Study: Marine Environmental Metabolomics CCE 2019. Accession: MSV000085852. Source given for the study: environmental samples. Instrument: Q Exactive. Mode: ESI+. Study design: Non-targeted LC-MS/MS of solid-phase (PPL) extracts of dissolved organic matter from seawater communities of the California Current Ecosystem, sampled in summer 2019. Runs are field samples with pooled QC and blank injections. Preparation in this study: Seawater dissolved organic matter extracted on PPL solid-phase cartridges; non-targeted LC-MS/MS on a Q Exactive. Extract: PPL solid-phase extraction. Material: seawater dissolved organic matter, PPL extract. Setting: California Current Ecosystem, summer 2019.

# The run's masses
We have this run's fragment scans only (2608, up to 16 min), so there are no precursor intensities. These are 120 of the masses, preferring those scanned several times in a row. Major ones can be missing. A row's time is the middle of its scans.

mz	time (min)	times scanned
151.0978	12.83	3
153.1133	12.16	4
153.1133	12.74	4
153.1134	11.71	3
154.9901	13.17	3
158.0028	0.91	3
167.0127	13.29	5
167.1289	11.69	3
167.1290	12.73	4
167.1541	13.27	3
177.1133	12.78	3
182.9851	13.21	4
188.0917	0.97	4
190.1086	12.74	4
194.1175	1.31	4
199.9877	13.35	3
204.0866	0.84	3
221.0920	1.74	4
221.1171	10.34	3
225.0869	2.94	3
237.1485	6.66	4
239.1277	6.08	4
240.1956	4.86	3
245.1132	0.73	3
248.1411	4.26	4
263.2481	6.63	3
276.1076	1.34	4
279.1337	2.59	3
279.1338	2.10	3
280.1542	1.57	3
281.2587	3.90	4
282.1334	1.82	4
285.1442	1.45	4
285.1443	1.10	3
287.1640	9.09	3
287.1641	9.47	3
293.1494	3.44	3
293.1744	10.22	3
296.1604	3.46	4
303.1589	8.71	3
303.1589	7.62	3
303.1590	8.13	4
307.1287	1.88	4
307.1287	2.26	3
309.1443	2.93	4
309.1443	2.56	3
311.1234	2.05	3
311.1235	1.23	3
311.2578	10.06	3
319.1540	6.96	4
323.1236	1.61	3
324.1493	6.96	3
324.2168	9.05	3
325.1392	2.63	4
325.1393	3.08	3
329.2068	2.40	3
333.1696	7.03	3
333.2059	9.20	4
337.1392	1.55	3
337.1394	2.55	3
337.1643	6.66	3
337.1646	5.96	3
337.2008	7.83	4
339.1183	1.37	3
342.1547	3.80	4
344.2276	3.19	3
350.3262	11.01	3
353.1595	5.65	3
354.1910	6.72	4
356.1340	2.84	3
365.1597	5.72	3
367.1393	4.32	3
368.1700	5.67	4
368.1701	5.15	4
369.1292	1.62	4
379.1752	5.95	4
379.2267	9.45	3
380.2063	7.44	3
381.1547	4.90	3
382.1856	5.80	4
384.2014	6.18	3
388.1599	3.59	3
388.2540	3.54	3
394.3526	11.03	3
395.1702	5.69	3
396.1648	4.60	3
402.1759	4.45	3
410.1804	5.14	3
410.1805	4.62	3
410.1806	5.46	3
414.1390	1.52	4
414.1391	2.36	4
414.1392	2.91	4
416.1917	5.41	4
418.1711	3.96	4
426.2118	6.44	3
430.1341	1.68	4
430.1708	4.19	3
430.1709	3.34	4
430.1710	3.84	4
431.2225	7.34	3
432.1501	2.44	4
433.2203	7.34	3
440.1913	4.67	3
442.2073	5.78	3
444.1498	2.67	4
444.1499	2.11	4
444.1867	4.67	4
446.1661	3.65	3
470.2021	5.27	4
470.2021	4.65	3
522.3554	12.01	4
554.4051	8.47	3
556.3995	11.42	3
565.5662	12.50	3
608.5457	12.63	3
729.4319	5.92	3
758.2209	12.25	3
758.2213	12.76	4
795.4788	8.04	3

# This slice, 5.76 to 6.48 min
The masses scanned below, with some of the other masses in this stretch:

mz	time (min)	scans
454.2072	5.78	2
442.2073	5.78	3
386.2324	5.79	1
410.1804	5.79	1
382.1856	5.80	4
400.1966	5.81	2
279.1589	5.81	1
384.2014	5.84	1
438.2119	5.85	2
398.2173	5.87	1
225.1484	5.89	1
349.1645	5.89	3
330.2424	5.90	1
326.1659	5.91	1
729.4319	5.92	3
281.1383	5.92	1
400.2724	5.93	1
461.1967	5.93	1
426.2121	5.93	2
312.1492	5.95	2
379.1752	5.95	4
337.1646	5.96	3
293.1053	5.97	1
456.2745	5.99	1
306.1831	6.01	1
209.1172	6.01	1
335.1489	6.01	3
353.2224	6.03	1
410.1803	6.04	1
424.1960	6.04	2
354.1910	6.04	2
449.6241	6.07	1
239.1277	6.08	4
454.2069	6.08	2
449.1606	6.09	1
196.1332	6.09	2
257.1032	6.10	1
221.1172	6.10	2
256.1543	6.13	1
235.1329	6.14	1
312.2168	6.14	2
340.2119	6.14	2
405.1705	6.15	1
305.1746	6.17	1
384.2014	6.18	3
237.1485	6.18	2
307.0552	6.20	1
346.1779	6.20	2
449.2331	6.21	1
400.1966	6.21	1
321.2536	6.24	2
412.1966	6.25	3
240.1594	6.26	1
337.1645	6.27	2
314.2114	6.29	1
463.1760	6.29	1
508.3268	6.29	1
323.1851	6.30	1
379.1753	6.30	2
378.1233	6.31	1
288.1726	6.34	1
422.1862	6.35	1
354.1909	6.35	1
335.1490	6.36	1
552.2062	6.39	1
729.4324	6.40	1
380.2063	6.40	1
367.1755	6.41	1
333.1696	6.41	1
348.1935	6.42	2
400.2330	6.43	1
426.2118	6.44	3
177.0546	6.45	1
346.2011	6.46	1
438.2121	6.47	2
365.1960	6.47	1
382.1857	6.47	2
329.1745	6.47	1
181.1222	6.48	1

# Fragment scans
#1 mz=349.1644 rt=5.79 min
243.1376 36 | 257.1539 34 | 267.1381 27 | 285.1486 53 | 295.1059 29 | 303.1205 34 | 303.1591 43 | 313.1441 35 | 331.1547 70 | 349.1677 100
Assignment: Neutral losses: H2O to 331.1547, 2 H2O to 313.1441, CH2O2 to 303.1591, CH2O2 + H2O to 285.1486. Candidate ion formulas, none certain: C19H25O6+ 0.94. Top candidate: [M+H]+ of C19H24O6. If C19H25O6+: assigned product ions: 331.1547 C19H23O5+, 313.1441 C19H21O4+, 303.1591 C18H23O4+, 285.1486 C18H21O3+, 267.1381 C18H19O2+, 257.1539 C17H21O2+.

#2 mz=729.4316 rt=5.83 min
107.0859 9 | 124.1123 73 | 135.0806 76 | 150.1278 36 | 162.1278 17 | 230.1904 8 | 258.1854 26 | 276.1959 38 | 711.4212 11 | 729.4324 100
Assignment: Tentative composition C40H61N2O10+. (p = 0.56).
Fragment ions: 107.0859 C8H11+; 124.1123 C8H14N+; 135.0806 C9H11O+; 150.1278 C10H16N+; 162.1278 C11H16N+; 230.1904 C16H24N+; 258.1854 C17H24NO+; 276.1959 C17H26NO2+; 729.4324 C40H61N2O10+ (precursor)

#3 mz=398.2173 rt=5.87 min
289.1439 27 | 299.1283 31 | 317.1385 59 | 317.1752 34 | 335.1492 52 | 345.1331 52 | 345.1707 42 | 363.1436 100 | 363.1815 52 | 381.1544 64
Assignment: C20H32NO7+; most likely C20H28O7 as [M+NH4]+. No structure assigned. (p = 0.97).
Fragment ions: 289.1439 C17H21O4+; 299.1283 C18H19O4+; 317.1385 C18H21O5+; 317.1752 C19H25O4+; 335.1492 C18H23O6+; 345.1707 C20H25O5+ loss of 2 H2O + NH3; 363.1815 C20H27O6+ loss of H2O + NH3

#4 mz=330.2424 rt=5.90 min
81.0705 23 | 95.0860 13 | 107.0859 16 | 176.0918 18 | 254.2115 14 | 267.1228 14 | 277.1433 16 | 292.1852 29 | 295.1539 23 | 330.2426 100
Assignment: Fragments with one fitting formula: 107.0859 C8H11+, 95.0860 C7H11+, 81.0705 C6H9+.

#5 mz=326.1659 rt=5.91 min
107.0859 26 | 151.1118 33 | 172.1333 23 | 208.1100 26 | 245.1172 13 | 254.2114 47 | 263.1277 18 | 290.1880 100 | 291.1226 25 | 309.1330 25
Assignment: Fragments with one fitting formula: 107.0859 C8H11+.

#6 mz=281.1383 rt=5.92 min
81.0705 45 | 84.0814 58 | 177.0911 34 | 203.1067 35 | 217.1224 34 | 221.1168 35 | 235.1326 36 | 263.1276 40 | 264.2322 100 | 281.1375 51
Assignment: Neutral losses: H2O to 263.1276, CH2O2 to 235.1326, C2H4O2 to 221.1168, CH2O2 + H2O to 217.1224. Fragments with one fitting formula: 84.0814 C5H10N+, 81.0705 C6H9+. Commonly read as 84.0814 (lysine or pipecolate immonium), though other structures fit.

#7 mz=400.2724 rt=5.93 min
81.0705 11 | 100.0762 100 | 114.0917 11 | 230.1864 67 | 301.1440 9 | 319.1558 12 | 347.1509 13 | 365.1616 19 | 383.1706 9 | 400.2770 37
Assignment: Fragments with one fitting formula: 114.0917 C6H12NO+, 100.0762 C5H10NO+, 81.0705 C6H9+.

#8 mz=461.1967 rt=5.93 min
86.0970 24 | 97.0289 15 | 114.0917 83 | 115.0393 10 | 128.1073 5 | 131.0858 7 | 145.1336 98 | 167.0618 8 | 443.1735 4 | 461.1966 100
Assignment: Fragments with one fitting formula: 145.1336 C7H17N2O+, 131.0858 C10H11+, 128.1073 C7H14NO+, 115.0393 C5H7O3+, 114.0917 C6H12NO+, 97.0289 C5H5O2+, 86.0970 C5H12N+. Commonly read as 86.0970 (leucine or isoleucine immonium), though other structures fit. Candidate ion formulas, none certain: C16H33N2O13+ 0.22.

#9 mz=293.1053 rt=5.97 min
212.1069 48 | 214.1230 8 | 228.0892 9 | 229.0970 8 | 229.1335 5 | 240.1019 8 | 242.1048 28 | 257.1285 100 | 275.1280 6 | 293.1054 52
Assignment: C15H18ClN2O2+; most likely C15H17ClN2O2 as [M+H]+. No structure assigned. (p = 0.74).
Fragment ions: 212.1069 C14H14NO+ loss of CH4ClNO; 214.1230 C14H16NO+ loss of CH2ClNO; 229.0970 C13H13N2O2+ loss of C2H5Cl; 229.1335 C14H17N2O+ loss of CHClO; 257.1285 C15H17N2O2+ loss of HCl; 293.1054 C15H18ClN2O2+ (precursor)

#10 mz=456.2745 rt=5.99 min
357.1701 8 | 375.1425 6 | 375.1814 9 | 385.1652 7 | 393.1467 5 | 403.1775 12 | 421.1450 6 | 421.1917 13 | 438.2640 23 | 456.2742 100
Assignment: Composition C27H38NO5+; not identified further. (p = 0.93).
Fragment ions: 357.1701 C21H25O5+ loss of C6H13N; 438.2640 C27H36NO4+ loss of H2O; 456.2742 C27H38NO5+ (precursor)

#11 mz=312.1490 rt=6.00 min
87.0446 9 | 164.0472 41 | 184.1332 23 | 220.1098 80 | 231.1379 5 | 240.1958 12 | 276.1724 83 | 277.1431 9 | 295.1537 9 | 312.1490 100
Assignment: Neutral losses: HCl to 276.1724. Fragments with one fitting formula: 87.0446 C4H7O2+.

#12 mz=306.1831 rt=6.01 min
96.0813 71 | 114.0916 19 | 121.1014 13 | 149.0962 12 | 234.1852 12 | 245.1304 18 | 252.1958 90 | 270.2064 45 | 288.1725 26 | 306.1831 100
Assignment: Neutral losses: H2O to 288.1725, HCl to 270.2064. Fragments with one fitting formula: 149.0962 C10H13O+, 114.0916 C6H12NO+, 96.0813 C6H10N+. Candidate ion formulas, none certain: C15H29ClNO3+ 0.12.

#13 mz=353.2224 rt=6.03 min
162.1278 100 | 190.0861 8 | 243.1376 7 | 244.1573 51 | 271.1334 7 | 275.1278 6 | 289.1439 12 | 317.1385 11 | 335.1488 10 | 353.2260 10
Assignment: Tentative composition C22H29N2O2+. (p = 0.80).
Fragment ions: 162.1278 C11H16N+ loss of C11H13NO2; 190.0861 C11H12NO2+ loss of C11H17N; 244.1573 C15H20N2O+•; 353.2260 C22H29N2O2+ (precursor)

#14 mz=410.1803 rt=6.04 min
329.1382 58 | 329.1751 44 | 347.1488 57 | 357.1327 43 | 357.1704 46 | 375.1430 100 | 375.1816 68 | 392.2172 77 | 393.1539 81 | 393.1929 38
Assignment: Composition C20H28NO8+; not identified further.

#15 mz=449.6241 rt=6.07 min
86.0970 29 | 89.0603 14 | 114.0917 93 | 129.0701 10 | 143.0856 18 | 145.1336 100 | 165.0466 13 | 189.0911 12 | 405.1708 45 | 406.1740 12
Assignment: Fragments with one fitting formula: 145.1336 C7H17N2O+, 143.0856 C11H11+, 129.0701 C10H9+, 114.0917 C6H12NO+, 89.0603 C4H9O2+, 86.0970 C5H12N+. Commonly read as 86.0970 (leucine or isoleucine immonium), though other structures fit.

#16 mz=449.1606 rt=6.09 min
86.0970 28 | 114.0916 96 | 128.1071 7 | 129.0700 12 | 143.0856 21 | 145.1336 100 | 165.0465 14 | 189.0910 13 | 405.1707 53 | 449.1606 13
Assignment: Tentative composition C20H31Cl2N2O5+. (p = 0.64).
Fragment ions: 86.0970 C5H12N+; 114.0916 C6H12NO+; 128.1071 C7H14NO+; 129.0700 C10H9+; 143.0856 C11H11+; 145.1336 C7H17N2O+; 165.0465 C10H10Cl+; 189.0910 C12H13O2+; 405.1707 C19H31Cl2N2O3+ loss of CO2; 449.1606 C20H31Cl2N2O5+ (precursor)

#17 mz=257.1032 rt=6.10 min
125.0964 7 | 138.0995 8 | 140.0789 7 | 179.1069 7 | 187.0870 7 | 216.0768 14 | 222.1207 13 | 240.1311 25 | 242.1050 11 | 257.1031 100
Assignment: Tentative composition C13H13N4O2+. This spectrum alone may not be enough to confirm it.

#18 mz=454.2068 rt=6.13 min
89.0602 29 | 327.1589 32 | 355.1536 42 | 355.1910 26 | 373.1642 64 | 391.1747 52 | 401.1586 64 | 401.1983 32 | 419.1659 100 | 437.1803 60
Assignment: C22H32NO9+; most likely C22H28O9 as [M+NH4]+. No structure assigned.

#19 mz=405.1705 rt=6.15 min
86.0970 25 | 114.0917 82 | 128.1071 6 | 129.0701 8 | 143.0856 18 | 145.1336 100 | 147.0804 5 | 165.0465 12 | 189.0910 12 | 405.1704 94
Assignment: Fragments with one fitting formula: 145.1336 C7H17N2O+, 143.0856 C11H11+, 129.0701 C10H9+, 128.1071 C7H14NO+, 114.0917 C6H12NO+, 86.0970 C5H12N+. Commonly read as 86.0970 (leucine or isoleucine immonium), though other structures fit.

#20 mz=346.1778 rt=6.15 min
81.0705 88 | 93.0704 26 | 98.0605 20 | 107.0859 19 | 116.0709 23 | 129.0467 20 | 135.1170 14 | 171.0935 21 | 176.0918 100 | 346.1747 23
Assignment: Fragments with one fitting formula: 135.1170 C10H15+, 116.0709 C5H10NO2+, 107.0859 C8H11+, 98.0605 C5H8NO+, 93.0704 C7H9+, 81.0705 C6H9+.

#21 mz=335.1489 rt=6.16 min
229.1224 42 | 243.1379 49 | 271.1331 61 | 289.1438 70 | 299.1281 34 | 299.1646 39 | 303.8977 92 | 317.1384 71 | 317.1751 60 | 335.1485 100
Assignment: Composition C18H23O6+; not identified further. (p = 0.95).
Fragment ions: 229.1224 C15H17O2+ loss of C3H6O4; 243.1379 C16H19O2+ loss of C2H4O4; 271.1331 C17H19O3+ loss of CH2O2 + H2O; 289.1438 C17H21O4+ loss of CH2O2; 299.1281 C18H19O4+ loss of 2 H2O; 317.1384 C18H21O5+ loss of H2O; 335.1485 C18H23O6+ (precursor)

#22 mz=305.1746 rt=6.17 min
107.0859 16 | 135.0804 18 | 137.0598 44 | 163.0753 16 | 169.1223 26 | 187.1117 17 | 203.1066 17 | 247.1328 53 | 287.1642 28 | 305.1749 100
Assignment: Neutral losses: H2O to 287.1642. Fragments with one fitting formula: 169.1223 C10H17O2+, 135.0804 C9H11O+, 107.0859 C8H11+.

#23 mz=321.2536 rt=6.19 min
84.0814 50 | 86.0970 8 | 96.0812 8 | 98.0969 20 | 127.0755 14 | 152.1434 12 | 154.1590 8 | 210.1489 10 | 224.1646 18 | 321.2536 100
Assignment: Candidate ion formulas, none certain: C19H33N2O2+ 0.60. If C19H33N2O2+: fragment formulas: 224.1646 C13H22NO2+, 210.1489 C12H20NO2+, 154.1590 C10H20N+, 152.1434 C10H18N+, 127.0755 C7H11O2+, 98.0969 C6H12N+, 96.0812 C6H10N+, 86.0970 C5H12N+, 84.0814 C5H10N+.

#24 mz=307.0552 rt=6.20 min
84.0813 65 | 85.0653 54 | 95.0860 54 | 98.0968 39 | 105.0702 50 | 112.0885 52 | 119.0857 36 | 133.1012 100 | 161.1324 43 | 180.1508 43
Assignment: Fragments with one fitting formula: 105.0702 C8H9+, 98.0968 C6H12N+, 95.0860 C7H11+, 85.0653 C5H9O+, 84.0813 C5H10N+. Commonly read as 84.0813 (lysine or pipecolate immonium), though other structures fit.

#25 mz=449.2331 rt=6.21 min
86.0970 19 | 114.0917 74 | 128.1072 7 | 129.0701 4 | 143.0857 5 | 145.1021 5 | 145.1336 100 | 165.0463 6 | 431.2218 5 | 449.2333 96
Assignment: Candidate ion formulas, none certain: C29H29N4O+ 0.67. Top candidate: [M+H]+ of C29H28N4O. If C29H29N4O+: assigned ions: 145.1336 C7H17N2O+, 143.0857 C11H11+, 129.0701 C10H9+, 128.1072 C7H14NO+, 114.0917 C6H12NO+, 86.0970 C5H12N+.

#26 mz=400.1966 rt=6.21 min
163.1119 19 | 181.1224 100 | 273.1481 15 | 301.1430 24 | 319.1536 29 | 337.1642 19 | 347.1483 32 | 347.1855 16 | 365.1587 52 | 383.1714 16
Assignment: C19H30NO8+; most likely C19H26O8 as [M+NH4]+. No structure assigned.

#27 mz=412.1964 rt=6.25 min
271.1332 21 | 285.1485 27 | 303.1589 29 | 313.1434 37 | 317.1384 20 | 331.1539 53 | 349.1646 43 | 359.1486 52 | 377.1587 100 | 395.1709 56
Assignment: C20H30NO8+; most likely C20H26O8 as [M+NH4]+. No structure assigned. (p = 0.96).
Fragment ions: 271.1332 C17H19O3+; 285.1485 C18H21O3+; 313.1434 C19H21O4+; 317.1384 C18H21O5+; 331.1539 C19H23O5+; 349.1646 C19H25O6+ loss of CH5NO2; 395.1709 C20H27O8+ loss of NH3

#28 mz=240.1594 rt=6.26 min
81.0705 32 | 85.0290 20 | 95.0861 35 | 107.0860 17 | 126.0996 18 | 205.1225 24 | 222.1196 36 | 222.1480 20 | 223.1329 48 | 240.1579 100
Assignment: Neutral losses: NH3 to 223.1329, H2O + NH3 to 205.1225. Fragments with one fitting formula: 107.0860 C8H11+, 95.0861 C7H11+, 85.0290 C4H5O2+, 81.0705 C6H9+.

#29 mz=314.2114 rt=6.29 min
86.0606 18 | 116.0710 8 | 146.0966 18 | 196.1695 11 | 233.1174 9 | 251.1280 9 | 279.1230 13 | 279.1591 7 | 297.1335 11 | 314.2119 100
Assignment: Composition C20H28NO2+; not identified further. A better scan would help confirm this. (p = 0.92).
Fragment ions: 86.0606 C4H8NO+; 116.0710 C5H10NO2+ loss of C15H18; 146.0966 C10H12N+ loss of C10H16O2; 196.1695 C12H22NO+ loss of C8H6O; 314.2119 C20H28NO2+ (precursor)

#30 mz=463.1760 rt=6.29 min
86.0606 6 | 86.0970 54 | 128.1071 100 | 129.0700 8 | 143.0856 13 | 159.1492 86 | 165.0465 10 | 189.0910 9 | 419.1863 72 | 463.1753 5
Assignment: Tentative composition C21H33Cl2N2O5+. (p = 0.72).
Fragment ions: 86.0606 C4H8NO+; 86.0970 C5H12N+; 128.1071 C7H14NO+; 129.0700 C10H9+; 143.0856 C11H11+; 159.1492 C8H19N2O+; 165.0465 C10H10Cl+; 189.0910 C12H13O2+; 419.1863 C20H33Cl2N2O3+ loss of CO2; 463.1753 C21H33Cl2N2O5+ (precursor)

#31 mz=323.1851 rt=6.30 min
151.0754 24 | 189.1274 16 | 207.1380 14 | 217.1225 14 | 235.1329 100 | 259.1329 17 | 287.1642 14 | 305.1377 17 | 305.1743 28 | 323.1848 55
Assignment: Neutral losses: 2 H2O to 287.1642.

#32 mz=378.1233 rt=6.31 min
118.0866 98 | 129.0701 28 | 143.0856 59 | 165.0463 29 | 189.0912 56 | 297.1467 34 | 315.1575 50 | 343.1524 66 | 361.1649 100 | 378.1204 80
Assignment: Fragments with one fitting formula: 143.0856 C11H11+, 129.0701 C10H9+, 118.0866 C5H12NO2+.

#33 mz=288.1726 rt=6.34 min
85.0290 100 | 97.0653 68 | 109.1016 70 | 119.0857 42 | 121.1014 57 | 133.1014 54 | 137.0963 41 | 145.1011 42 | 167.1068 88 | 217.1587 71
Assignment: Fragments with one fitting formula: 137.0963 C9H13O+, 119.0857 C9H11+, 109.1016 C8H13+, 97.0653 C6H9O+, 85.0290 C4H5O2+.

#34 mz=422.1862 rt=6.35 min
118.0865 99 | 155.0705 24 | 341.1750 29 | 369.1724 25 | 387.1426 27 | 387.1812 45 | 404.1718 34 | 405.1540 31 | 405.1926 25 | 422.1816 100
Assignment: Fragments with one fitting formula: 155.0705 C8H11O3+, 118.0865 C5H12NO2+.

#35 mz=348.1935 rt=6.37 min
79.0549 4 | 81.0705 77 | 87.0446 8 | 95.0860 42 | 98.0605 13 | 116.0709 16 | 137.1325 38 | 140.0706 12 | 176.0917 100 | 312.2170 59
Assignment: Neutral losses: HCl to 312.2170. Fragments with one fitting formula: 140.0706 C7H10NO2+, 137.1325 C10H17+, 116.0709 C5H10NO2+, 98.0605 C5H8NO+, 95.0860 C7H11+, 87.0446 C4H7O2+, 81.0705 C6H9+.

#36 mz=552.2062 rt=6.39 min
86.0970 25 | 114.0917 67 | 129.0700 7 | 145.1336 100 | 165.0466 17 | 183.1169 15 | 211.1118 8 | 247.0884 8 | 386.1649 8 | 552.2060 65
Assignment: Fragments with one fitting formula: 145.1336 C7H17N2O+, 129.0700 C10H9+, 114.0917 C6H12NO+, 86.0970 C5H12N+. Commonly read as 86.0970 (leucine or isoleucine immonium), though other structures fit.

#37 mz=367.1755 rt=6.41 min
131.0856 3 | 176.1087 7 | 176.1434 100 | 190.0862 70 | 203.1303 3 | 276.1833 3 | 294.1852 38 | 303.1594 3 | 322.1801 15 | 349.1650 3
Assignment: Tentative composition C19H27O7+. A better scan would help confirm this. Some main peaks are unassigned, so the spectrum may be mixed.

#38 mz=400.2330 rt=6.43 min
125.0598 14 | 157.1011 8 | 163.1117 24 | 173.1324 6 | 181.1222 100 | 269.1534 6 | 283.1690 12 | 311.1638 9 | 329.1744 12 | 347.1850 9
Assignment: C20H34NO7+; most likely C20H30O7 as [M+NH4]+. No structure assigned. A better scan would help confirm this. (p = 0.87).
Fragment ions: 125.0598 C7H9O2+; 157.1011 C12H13+; 163.1117 C11H15O+; 173.1324 C13H17+; 181.1222 C11H17O2+; 269.1534 C18H21O2+

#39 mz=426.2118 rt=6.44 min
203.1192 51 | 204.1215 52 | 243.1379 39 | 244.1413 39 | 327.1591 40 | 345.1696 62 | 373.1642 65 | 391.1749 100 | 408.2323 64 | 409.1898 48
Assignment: C21H32NO8+; most likely C21H28O8 as [M+NH4]+. No structure assigned.

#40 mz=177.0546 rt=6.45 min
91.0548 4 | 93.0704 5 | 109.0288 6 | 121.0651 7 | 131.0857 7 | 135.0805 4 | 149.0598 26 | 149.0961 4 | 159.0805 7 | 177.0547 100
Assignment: Composition C10H9O3+; not identified further. (p = 1.00).
Fragment ions: 91.0548 C7H7+ loss of C3H2O3; 93.0704 C7H9+ loss of C3O3; 109.0288 C6H5O2+ loss of C4H4O; 121.0651 C8H9O+ loss of C2O2; 149.0598 C9H9O2+ loss of CO; 177.0547 C10H9O3+ (precursor)

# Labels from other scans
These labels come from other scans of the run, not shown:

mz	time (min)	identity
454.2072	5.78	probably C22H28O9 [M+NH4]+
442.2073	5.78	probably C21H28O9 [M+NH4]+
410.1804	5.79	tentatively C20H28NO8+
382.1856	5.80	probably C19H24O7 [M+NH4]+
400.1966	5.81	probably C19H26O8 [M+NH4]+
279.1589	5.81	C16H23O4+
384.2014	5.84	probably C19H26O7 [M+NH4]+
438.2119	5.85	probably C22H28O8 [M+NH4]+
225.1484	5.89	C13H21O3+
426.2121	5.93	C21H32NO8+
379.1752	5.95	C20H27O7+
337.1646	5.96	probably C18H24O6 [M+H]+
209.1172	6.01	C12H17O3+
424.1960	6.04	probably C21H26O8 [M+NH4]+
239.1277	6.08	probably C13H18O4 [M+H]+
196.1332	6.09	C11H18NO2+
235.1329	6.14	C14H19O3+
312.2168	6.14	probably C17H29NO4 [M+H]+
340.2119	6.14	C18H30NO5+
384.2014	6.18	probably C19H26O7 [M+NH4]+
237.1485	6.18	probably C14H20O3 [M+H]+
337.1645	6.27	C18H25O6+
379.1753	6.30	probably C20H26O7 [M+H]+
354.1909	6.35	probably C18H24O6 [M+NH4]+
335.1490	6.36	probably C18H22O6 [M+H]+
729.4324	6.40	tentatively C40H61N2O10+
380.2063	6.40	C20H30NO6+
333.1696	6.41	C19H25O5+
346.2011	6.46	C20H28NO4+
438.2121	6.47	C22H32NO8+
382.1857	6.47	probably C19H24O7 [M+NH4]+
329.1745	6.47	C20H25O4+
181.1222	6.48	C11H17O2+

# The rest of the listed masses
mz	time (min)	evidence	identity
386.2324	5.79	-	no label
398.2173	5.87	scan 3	probably C20H28O7 [M+NH4]+
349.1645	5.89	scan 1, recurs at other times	no label (perhaps background, or a peak's tail)
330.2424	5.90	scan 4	no label
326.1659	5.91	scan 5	no label
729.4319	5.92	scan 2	tentatively C40H61N2O10+
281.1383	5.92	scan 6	no label
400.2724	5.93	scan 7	no label
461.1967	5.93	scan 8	no label
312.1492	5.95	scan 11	no label
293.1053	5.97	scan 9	probably C15H17ClN2O2 [M+H]+
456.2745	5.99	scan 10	C27H38NO5+
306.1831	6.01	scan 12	no label
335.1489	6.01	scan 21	C18H23O6+
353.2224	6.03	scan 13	tentatively C22H29N2O2+
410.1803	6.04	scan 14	probably C20H28NO8+
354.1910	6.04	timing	probably [M+NH4]+ of the molecule that gives 337.1646 (C18H24O6)
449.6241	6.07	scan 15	no label
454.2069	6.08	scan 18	probably C22H28O9 [M+NH4]+
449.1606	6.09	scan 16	tentatively C20H31Cl2N2O5+
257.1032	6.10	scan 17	tentatively C13H13N4O2+
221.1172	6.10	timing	probably [M+H-H2O]+ of the molecule that gives 239.1277 (C13H18O4)
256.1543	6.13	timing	probably [M+NH4]+ of the molecule that gives 239.1277 (C13H18O4)
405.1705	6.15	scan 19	no label
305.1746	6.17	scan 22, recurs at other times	no label (perhaps background, or a peak's tail)
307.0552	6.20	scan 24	no label
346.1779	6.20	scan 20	no label
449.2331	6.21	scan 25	no label
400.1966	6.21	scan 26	probably C19H26O8 [M+NH4]+
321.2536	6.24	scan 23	no label
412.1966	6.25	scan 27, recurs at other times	probably C20H26O8 [M+NH4]+ (perhaps background, or a peak's tail)
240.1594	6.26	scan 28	no label
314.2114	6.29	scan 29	probably C20H28NO2+
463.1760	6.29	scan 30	tentatively C21H33Cl2N2O5+
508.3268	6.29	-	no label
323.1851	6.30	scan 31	no label
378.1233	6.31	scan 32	no label
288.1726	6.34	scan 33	no label
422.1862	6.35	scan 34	no label
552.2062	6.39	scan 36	no label
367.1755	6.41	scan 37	tentatively C19H27O7+ (the spectrum may be mixed)
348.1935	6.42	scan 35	no label
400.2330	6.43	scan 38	probably C20H30O7 [M+NH4]+
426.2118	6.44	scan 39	probably C21H28O8 [M+NH4]+
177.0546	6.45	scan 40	C10H9O3+
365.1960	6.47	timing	probably [M+H-H2O]+ of the molecule that gives 400.2330 (C20H30O7)

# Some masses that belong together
- At 5.96 min, 2 masses probably come from one molecule, C18H24O6: 337.1646 [M+H]+ and 354.1910 [M+NH4]+.
- At 6.08 min, 3 masses probably come from one molecule, C13H18O4: 239.1277 [M+H]+, 256.1543 [M+NH4]+ and 221.1172 [M+H-H2O]+.
- At 6.43 min, 2 masses probably come from one molecule, C20H30O7: 400.2330 [M+NH4]+ and 365.1960 [M+H-H2O]+.